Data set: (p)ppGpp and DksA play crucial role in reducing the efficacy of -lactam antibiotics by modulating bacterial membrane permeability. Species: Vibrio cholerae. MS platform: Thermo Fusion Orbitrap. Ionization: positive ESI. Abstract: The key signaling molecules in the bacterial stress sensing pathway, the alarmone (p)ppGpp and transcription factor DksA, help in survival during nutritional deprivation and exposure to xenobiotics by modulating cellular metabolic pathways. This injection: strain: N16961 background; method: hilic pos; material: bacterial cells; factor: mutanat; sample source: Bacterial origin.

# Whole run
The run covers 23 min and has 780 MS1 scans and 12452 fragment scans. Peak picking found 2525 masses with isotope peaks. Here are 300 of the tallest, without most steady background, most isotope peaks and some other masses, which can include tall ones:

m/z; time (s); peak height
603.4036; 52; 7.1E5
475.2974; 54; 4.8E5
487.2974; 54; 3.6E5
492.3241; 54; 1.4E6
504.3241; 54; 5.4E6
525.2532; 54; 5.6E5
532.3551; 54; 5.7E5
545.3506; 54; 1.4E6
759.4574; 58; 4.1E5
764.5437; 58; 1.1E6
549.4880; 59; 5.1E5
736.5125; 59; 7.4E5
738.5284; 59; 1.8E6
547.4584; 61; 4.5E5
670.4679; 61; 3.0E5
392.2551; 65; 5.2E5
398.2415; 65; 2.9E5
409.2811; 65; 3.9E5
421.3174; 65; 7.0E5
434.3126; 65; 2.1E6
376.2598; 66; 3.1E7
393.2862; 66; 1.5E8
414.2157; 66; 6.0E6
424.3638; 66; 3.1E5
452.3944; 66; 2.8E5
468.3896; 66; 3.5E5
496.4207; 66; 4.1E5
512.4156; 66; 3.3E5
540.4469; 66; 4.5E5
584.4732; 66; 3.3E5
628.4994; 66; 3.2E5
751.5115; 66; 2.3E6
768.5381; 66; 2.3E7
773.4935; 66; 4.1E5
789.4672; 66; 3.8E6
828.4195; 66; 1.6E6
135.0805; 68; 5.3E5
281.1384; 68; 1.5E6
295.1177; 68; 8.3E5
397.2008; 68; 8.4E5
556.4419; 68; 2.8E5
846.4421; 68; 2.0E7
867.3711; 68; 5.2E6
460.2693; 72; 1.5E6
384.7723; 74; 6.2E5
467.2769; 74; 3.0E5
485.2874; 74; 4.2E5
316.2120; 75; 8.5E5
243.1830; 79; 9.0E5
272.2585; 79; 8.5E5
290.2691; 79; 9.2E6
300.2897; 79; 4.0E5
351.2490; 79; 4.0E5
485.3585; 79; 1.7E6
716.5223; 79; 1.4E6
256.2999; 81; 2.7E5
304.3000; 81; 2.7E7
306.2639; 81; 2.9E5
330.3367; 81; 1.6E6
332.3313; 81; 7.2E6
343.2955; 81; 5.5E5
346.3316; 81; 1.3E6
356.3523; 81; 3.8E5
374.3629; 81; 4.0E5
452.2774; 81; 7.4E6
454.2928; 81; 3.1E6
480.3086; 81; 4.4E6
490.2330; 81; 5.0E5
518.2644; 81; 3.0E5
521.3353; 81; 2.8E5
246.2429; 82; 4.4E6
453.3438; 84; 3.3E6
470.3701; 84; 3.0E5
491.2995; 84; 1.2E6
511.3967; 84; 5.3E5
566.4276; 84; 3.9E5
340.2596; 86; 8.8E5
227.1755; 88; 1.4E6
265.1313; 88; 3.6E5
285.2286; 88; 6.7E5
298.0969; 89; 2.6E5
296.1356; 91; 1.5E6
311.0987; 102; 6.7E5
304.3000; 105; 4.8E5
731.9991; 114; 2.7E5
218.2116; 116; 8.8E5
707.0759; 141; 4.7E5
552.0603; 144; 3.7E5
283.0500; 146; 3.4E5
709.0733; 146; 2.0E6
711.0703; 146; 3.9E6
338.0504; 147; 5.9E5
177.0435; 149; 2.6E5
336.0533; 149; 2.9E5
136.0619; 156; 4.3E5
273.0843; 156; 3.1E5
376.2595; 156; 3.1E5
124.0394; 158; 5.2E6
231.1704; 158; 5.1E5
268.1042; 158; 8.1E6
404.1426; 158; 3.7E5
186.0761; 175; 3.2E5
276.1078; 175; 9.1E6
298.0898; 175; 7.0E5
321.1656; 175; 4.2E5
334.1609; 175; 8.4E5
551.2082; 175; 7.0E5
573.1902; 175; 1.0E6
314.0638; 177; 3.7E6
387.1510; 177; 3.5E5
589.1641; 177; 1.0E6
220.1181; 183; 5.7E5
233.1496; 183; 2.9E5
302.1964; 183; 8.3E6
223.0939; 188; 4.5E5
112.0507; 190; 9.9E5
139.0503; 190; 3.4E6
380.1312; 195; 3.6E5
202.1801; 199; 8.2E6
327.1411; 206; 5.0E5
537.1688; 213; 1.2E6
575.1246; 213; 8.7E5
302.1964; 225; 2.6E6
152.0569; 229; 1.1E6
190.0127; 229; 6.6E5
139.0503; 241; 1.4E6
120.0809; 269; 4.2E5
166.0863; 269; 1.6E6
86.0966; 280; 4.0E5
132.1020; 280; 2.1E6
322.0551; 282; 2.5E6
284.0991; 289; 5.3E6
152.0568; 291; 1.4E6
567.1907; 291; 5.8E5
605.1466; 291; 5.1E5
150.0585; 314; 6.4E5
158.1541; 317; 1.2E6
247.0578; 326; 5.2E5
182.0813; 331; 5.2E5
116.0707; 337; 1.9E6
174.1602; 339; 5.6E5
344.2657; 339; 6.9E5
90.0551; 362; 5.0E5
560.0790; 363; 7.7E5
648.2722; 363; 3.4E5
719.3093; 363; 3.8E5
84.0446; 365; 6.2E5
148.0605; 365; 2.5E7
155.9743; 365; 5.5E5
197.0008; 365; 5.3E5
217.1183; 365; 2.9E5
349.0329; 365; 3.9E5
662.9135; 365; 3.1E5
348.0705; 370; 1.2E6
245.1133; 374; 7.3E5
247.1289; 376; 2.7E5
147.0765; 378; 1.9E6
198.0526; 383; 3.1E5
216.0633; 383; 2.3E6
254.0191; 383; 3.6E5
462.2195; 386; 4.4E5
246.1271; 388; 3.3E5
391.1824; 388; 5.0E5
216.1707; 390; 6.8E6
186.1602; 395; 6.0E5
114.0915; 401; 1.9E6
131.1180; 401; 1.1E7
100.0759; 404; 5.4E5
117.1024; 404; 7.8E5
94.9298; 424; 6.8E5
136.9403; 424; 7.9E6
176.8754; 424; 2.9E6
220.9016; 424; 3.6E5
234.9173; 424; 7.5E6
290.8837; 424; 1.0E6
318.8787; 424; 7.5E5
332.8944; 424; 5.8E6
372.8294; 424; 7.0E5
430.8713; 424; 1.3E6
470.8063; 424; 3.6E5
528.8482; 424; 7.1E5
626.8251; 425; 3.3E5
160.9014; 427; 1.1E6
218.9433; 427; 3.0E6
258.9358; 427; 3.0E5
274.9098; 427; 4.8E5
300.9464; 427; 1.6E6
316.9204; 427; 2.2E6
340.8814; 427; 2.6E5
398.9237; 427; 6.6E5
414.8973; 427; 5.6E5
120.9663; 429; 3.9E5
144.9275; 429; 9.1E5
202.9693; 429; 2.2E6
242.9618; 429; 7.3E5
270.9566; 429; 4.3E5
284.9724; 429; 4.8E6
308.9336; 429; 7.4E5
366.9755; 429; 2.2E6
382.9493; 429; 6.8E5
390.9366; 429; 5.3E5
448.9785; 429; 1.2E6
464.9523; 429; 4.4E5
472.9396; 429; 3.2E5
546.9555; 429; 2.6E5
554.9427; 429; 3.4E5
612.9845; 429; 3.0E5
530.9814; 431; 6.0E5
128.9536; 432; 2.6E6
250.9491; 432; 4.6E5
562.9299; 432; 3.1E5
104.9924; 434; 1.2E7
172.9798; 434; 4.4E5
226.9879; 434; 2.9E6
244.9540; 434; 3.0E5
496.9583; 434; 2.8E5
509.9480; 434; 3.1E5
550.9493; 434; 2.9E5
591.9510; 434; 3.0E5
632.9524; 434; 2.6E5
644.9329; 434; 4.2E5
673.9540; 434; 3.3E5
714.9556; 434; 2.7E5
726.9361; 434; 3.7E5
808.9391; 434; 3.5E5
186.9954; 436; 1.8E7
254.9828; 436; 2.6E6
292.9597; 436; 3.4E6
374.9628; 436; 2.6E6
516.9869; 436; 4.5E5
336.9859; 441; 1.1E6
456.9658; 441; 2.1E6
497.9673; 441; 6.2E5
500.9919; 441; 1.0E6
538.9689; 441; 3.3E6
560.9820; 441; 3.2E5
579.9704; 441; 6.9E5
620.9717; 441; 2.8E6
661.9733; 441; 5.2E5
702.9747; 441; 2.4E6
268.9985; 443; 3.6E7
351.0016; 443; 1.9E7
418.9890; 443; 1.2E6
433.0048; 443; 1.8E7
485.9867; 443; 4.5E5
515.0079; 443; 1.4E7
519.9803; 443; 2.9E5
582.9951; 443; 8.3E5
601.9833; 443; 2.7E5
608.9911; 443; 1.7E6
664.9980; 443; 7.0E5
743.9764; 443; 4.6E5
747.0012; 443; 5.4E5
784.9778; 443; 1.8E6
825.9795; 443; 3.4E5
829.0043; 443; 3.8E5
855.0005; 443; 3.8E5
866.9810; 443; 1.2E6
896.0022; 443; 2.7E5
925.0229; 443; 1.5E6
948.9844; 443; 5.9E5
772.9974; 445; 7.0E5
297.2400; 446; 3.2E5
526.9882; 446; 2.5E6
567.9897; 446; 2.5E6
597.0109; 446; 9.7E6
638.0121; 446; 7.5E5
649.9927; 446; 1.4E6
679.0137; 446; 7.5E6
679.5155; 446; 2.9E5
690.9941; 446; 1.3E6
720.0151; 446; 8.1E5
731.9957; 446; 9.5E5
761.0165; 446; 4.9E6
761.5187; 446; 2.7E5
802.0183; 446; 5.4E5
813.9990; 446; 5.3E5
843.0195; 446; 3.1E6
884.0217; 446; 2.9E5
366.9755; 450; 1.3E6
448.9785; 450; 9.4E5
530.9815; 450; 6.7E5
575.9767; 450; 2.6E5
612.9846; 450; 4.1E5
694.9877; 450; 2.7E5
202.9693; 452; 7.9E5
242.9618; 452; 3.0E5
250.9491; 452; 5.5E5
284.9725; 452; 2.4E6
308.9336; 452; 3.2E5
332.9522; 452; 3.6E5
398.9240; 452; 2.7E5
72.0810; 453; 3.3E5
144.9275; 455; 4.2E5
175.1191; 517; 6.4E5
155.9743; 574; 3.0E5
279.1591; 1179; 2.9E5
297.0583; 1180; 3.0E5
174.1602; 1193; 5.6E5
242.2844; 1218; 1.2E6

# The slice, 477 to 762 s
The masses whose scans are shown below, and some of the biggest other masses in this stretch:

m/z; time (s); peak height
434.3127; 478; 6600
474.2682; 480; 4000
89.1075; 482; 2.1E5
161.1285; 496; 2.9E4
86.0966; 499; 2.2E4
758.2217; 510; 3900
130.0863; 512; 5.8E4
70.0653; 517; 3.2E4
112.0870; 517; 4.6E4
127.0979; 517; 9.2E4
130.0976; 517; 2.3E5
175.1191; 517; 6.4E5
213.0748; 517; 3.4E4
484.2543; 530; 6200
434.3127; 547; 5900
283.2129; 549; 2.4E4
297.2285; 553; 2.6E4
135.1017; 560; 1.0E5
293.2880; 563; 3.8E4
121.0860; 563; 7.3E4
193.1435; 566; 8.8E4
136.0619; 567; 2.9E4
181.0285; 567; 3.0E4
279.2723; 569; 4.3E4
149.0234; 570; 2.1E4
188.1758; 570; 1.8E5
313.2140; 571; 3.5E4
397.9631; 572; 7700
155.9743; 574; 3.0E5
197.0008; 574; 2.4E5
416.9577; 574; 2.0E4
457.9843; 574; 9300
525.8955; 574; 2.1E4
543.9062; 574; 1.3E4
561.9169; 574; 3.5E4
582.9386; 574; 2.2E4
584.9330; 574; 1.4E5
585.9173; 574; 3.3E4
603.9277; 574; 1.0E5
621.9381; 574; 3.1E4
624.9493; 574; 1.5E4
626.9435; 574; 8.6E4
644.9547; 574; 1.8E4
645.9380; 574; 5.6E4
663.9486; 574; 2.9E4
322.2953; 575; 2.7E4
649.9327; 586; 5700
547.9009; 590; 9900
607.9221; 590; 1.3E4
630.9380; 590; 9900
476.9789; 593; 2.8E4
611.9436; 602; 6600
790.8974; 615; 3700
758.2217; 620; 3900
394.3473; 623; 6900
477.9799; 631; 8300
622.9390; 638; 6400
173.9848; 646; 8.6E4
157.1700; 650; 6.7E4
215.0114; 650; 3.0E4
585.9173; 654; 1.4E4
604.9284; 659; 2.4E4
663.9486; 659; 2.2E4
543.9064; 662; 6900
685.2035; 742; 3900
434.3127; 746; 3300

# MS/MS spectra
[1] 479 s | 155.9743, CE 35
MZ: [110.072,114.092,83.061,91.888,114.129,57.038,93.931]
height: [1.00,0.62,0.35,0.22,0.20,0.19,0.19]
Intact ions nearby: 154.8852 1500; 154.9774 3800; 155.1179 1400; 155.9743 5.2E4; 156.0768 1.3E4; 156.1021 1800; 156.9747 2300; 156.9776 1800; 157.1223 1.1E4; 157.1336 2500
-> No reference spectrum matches. No confident formula.

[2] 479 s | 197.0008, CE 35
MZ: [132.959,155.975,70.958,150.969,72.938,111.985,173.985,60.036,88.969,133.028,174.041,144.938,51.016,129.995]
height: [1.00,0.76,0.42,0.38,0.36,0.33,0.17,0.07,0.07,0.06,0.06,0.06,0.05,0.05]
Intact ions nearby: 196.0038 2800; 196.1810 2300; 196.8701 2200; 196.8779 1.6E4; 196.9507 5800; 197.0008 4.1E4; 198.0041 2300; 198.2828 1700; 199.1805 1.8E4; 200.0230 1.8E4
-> Reads as inorganic or metal-containing ion.

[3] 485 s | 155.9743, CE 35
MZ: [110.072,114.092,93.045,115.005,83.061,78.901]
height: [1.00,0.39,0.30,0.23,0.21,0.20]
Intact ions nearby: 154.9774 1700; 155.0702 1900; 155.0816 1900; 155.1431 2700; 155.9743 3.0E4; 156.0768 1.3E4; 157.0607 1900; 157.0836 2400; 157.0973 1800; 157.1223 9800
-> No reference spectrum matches. No confident formula.

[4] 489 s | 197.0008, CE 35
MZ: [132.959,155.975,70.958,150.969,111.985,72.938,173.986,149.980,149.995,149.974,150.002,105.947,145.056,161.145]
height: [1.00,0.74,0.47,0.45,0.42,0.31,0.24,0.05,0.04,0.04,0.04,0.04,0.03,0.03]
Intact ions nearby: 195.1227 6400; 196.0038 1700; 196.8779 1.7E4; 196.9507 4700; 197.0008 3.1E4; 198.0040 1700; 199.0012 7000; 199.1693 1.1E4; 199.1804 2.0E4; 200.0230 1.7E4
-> Reads as inorganic or metal-containing ion.

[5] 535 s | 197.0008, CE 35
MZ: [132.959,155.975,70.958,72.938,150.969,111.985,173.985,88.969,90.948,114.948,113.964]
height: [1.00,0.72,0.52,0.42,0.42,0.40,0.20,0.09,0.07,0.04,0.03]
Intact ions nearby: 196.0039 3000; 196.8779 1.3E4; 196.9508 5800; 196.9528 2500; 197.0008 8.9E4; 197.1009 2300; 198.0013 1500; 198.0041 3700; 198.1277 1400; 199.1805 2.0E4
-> Reads as inorganic or metal-containing ion.

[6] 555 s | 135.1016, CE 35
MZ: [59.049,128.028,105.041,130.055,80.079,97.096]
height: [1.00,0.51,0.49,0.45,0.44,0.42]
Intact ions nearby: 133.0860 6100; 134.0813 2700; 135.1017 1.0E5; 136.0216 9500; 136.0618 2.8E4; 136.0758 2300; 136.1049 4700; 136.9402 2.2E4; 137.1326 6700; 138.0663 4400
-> Ion C6H15O3+, likely [M+H]+ of C6H14O3; structure open. Some main peaks are unassigned, so the spectrum may be mixed.

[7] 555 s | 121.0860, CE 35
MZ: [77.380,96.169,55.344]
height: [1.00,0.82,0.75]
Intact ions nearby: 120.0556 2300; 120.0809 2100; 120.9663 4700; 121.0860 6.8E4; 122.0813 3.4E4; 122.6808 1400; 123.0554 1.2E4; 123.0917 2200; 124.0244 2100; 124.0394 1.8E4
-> Ion formula probably C5H13O3+. This scan alone may not settle the call. Some main peaks are unassigned, so the spectrum may be mixed.

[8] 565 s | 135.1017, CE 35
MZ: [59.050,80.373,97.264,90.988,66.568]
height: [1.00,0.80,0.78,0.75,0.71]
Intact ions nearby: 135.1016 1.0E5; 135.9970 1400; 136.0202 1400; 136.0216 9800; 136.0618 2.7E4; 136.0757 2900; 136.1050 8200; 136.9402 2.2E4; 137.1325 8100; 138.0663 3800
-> Ion formula C6H15O3+; adduct and structure open. This scan alone may not settle the call. Some main peaks are unassigned, so the spectrum may be mixed.

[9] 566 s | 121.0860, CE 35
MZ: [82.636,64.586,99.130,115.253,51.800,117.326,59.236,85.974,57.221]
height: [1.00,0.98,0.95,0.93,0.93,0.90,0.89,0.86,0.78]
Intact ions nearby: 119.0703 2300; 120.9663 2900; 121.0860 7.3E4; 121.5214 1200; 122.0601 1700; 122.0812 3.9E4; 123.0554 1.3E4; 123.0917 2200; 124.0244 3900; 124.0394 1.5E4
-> Ion formula probably C5H13O3+. This scan alone may not settle the call. Some main peaks are unassigned, so the spectrum may be mixed.

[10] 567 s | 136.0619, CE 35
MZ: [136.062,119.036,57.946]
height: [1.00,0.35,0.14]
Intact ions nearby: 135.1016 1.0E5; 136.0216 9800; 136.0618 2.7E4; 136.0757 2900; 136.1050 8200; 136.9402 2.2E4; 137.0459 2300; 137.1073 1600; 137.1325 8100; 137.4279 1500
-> Ion formula C5H6N5+; adduct and structure open. This scan alone may not settle the call.
Fragment ions:
m/z 136.062 precursor
m/z 119.036 C5H3N4+ loss of NH3

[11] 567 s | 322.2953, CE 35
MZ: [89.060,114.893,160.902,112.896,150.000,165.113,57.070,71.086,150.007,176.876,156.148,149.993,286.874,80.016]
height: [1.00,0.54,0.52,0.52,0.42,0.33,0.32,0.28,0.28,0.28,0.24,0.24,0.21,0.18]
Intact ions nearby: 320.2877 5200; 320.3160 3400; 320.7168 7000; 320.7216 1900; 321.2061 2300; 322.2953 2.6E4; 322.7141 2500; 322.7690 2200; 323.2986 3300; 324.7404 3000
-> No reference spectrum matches. No confident formula.

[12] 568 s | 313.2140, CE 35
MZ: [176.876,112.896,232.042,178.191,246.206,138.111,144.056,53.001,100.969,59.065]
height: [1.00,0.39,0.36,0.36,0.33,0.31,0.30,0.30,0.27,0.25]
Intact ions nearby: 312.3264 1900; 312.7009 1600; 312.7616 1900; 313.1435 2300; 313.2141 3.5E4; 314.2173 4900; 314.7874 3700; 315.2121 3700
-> Ion formula C16H34KO3+; adduct and structure open. Another ion of the same compound would help confirm this. Some main peaks are unassigned, so the spectrum may be mixed.

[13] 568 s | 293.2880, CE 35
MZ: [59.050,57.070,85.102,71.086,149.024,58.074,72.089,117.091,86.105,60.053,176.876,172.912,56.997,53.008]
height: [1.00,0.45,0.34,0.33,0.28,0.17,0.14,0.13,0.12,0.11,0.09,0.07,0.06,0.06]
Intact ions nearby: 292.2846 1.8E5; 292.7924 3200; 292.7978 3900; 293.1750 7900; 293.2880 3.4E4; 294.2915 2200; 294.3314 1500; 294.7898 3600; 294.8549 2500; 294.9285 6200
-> Ion C16H38NO3+, likely [M+NH4]+ of C16H34O3; structure open. The selected precursor is its M+1 isotope peak.

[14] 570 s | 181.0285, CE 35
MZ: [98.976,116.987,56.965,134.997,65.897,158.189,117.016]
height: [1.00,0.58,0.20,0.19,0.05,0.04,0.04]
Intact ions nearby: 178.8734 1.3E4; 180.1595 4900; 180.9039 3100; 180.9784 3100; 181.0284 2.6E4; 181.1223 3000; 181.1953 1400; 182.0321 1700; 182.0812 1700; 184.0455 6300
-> Reads as inorganic or metal-containing ion.

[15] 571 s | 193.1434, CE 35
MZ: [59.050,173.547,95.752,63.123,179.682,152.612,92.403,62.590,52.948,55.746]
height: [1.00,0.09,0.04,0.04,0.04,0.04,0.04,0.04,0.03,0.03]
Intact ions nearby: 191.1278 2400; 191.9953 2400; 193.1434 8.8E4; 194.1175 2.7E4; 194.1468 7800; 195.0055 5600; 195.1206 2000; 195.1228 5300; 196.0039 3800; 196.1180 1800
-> Ion C9H21O4+, likely [M+H]+ of C9H20O4; structure open. Class: Organooxygen compounds. This scan alone may not settle the call.
Candidates for C9H20O4 [M+H]+, with the chance of each:
2-[2-(2-hydroxypropoxy)propoxy]propan-1-ol, CC(O)COC(C)COC(C)CO (17%)
1-[2-(2-hydroxypropoxy)propoxy]propan-2-ol, CC(O)COCC(C)OCC(C)O (9%)
3-[3-(3-hydroxypropoxy)propoxy]propan-1-ol, OCCCOCCCOCCCO (6%)
none of these (68%)
Fragment ions:
m/z 59.050 C3H7O+

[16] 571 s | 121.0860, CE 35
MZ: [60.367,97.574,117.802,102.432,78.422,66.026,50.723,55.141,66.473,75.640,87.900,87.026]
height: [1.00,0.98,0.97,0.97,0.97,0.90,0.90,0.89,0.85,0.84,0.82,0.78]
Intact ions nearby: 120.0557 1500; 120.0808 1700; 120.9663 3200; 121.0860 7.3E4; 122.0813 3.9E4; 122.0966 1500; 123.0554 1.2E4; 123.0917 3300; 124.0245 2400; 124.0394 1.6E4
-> Ion C5H13O3+, likely [M+H]+ of C5H12O3; structure open. Some main peaks are unassigned, so the spectrum may be mixed.

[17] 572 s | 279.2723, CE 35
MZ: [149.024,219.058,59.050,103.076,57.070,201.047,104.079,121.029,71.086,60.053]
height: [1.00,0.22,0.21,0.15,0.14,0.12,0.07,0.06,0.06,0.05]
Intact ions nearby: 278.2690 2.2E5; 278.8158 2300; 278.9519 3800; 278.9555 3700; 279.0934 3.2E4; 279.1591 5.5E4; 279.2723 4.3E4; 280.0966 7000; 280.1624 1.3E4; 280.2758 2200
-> Ion formula C15H36NO3+; adduct and structure open. The selected precursor is its M+1 isotope peak. The spectrum may be mixed.

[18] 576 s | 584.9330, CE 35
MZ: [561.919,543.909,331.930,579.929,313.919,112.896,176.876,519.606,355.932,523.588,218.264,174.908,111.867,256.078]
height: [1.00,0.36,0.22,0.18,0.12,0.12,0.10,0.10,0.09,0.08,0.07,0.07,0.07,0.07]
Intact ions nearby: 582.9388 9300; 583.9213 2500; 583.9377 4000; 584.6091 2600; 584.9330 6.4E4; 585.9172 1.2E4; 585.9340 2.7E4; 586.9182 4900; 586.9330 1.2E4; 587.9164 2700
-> Reads as inorganic or metal-containing ion.

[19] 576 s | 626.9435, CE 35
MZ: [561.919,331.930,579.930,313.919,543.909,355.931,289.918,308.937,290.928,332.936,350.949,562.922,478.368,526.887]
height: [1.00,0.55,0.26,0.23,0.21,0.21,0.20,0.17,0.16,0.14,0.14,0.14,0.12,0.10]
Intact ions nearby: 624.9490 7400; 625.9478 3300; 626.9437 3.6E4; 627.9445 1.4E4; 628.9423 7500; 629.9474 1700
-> Reads as inorganic or metal-containing ion.

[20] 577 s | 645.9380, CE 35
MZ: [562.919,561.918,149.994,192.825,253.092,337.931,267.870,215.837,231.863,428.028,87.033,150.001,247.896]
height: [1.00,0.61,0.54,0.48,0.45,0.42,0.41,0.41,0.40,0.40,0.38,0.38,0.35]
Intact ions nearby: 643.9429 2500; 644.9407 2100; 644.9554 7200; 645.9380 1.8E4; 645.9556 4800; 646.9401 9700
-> Reads as inorganic or metal-containing ion.

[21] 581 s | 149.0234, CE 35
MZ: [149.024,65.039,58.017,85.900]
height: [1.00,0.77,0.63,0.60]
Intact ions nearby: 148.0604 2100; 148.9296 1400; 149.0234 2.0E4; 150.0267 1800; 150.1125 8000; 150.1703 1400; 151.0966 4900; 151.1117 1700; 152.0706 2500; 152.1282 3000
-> Ion formula C8H5O3+; adduct and structure open. May be an in-source fragment.

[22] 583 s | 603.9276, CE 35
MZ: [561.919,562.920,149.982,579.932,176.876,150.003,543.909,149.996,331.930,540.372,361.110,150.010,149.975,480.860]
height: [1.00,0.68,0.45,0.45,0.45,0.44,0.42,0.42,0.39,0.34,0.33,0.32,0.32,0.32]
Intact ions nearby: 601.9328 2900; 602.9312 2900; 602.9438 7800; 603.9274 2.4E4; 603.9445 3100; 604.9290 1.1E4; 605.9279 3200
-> Reads as inorganic or metal-containing ion.

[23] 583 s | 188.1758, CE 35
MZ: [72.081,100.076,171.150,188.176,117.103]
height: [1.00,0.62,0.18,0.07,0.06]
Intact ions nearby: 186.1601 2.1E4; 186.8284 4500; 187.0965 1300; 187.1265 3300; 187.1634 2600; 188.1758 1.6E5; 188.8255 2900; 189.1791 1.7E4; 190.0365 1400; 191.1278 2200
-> Tentatively N1-Acetylspermidine, CC(=O)NCCCNCCCCN (C9H21N3O, [M+H]+). Class: Carboximidic acids and derivatives.
Candidates for C9H21N3O [M+H]+, with the chance of each:
N1-Acetylspermidine, CC(=O)NCCCNCCCCN (52%)
N8-Acetylspermidine, CC(=O)NCCCCNCCCN (6%)
none of these (42%)
Fragment ions:
m/z 188.176 precursor
m/z 171.150 C9H19N2O+ loss of NH3
m/z 117.103 C5H13N2O+ loss of C4H9N
m/z 100.076 C5H10NO+ loss of C4H12N2
m/z 72.081 C4H10N+

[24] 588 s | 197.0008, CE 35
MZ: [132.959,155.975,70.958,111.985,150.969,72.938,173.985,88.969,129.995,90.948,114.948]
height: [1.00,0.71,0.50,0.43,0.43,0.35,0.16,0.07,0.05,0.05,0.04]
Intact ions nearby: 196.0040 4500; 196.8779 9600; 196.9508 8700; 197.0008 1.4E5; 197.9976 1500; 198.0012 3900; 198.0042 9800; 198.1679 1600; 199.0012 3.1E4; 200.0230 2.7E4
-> Reads as inorganic or metal-containing ion.

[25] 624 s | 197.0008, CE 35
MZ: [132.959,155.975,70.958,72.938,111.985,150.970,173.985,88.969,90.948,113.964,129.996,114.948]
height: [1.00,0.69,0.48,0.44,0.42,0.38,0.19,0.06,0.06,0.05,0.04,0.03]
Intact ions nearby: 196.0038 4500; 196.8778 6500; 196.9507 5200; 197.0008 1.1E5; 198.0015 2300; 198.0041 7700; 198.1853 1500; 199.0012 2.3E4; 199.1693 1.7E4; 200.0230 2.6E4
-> Reads as inorganic or metal-containing ion.

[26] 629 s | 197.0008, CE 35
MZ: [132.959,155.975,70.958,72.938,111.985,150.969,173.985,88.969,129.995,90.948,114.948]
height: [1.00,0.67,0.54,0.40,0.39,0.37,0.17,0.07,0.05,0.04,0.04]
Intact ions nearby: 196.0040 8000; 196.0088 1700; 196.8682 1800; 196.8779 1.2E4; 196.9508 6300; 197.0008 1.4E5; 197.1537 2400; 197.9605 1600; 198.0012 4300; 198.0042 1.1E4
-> Reads as inorganic or metal-containing ion.

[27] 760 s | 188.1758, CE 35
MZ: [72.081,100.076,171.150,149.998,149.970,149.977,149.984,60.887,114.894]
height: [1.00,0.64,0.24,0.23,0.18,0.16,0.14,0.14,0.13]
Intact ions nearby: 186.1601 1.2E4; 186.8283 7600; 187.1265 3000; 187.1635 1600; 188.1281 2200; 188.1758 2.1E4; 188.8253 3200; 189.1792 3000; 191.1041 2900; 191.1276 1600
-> Likely N1-Acetylspermidine, CC(=O)NCCCNCCCCN (C9H21N3O, [M+H]+). Class: Carboximidic acids and derivatives. This scan alone may not settle the call.
Candidates for C9H21N3O [M+H]+, with the chance of each:
N1-Acetylspermidine, CC(=O)NCCCNCCCCN (83%)
none of these (17%)
Fragment ions:
m/z 171.150 C9H19N2O+ loss of NH3
m/z 100.076 C5H10NO+ loss of C4H12N2
m/z 72.081 C4H10N+

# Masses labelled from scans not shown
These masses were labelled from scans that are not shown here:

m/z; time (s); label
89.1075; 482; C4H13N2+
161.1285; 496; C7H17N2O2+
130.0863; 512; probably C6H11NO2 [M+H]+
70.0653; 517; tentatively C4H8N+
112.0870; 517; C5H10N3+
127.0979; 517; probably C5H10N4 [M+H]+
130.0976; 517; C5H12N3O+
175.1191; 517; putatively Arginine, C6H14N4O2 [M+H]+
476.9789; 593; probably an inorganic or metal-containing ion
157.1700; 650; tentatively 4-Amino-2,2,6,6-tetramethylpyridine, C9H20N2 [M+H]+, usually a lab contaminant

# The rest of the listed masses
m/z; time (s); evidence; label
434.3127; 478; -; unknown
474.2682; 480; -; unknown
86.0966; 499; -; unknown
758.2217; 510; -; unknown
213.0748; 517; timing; probably [M+K]+ of the molecule that gives 175.1191 (putatively Arginine)
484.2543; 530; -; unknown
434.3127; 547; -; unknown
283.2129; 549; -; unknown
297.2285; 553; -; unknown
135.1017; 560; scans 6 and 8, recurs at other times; probably C6H14O3 [M+H]+ (the spectrum may be mixed) (perhaps background, or a peak's tail)
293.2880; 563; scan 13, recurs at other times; perhaps an isotope peak of C16H38NO3+ (perhaps background, or a peak's tail)
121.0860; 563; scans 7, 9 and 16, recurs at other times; probably C5H12O3 [M+H]+ (the spectrum may be mixed) (perhaps background, or a peak's tail)
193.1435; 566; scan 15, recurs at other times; probably C9H20O4 [M+H]+ (perhaps background, or a peak's tail)
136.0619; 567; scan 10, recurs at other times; probably C5H6N5+ (perhaps background, or a peak's tail)
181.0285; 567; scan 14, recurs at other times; probably an inorganic or metal-containing ion (perhaps background, or a peak's tail)
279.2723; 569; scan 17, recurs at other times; perhaps an isotope peak of C15H36NO3+ (perhaps background, or a peak's tail)
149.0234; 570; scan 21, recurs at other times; probably C8H5O3+ (perhaps background, or a peak's tail)
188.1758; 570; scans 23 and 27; likely N1-Acetylspermidine, C9H21N3O [M+H]+
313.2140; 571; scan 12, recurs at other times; probably C16H34KO3+ (the spectrum may be mixed) (perhaps background, or a peak's tail)
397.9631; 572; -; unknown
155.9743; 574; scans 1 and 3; unknown
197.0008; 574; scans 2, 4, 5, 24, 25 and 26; probably an inorganic or metal-containing ion
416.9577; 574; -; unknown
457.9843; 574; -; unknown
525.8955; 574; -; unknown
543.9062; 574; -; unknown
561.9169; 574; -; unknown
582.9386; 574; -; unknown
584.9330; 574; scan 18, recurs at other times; probably an inorganic or metal-containing ion (perhaps background, or a peak's tail)
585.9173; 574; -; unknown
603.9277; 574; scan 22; probably an inorganic or metal-containing ion
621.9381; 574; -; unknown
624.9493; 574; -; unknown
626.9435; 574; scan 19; probably an inorganic or metal-containing ion
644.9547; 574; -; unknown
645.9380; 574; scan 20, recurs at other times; probably an inorganic or metal-containing ion (perhaps background, or a peak's tail)
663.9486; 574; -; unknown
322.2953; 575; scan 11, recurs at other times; unknown (perhaps background, or a peak's tail)
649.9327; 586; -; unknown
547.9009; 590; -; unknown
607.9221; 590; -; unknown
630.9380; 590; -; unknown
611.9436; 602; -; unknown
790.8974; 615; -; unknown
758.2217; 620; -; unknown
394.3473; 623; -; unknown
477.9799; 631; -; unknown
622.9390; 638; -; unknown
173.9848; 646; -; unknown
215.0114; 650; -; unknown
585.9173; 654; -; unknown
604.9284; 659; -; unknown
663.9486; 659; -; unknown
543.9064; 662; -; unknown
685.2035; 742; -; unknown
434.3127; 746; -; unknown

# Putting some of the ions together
- At 517 s, 2 masses probably come from one molecule, putatively Arginine (C6H14N4O2): 175.1191 [M+H]+ and 213.0748 [M+K]+.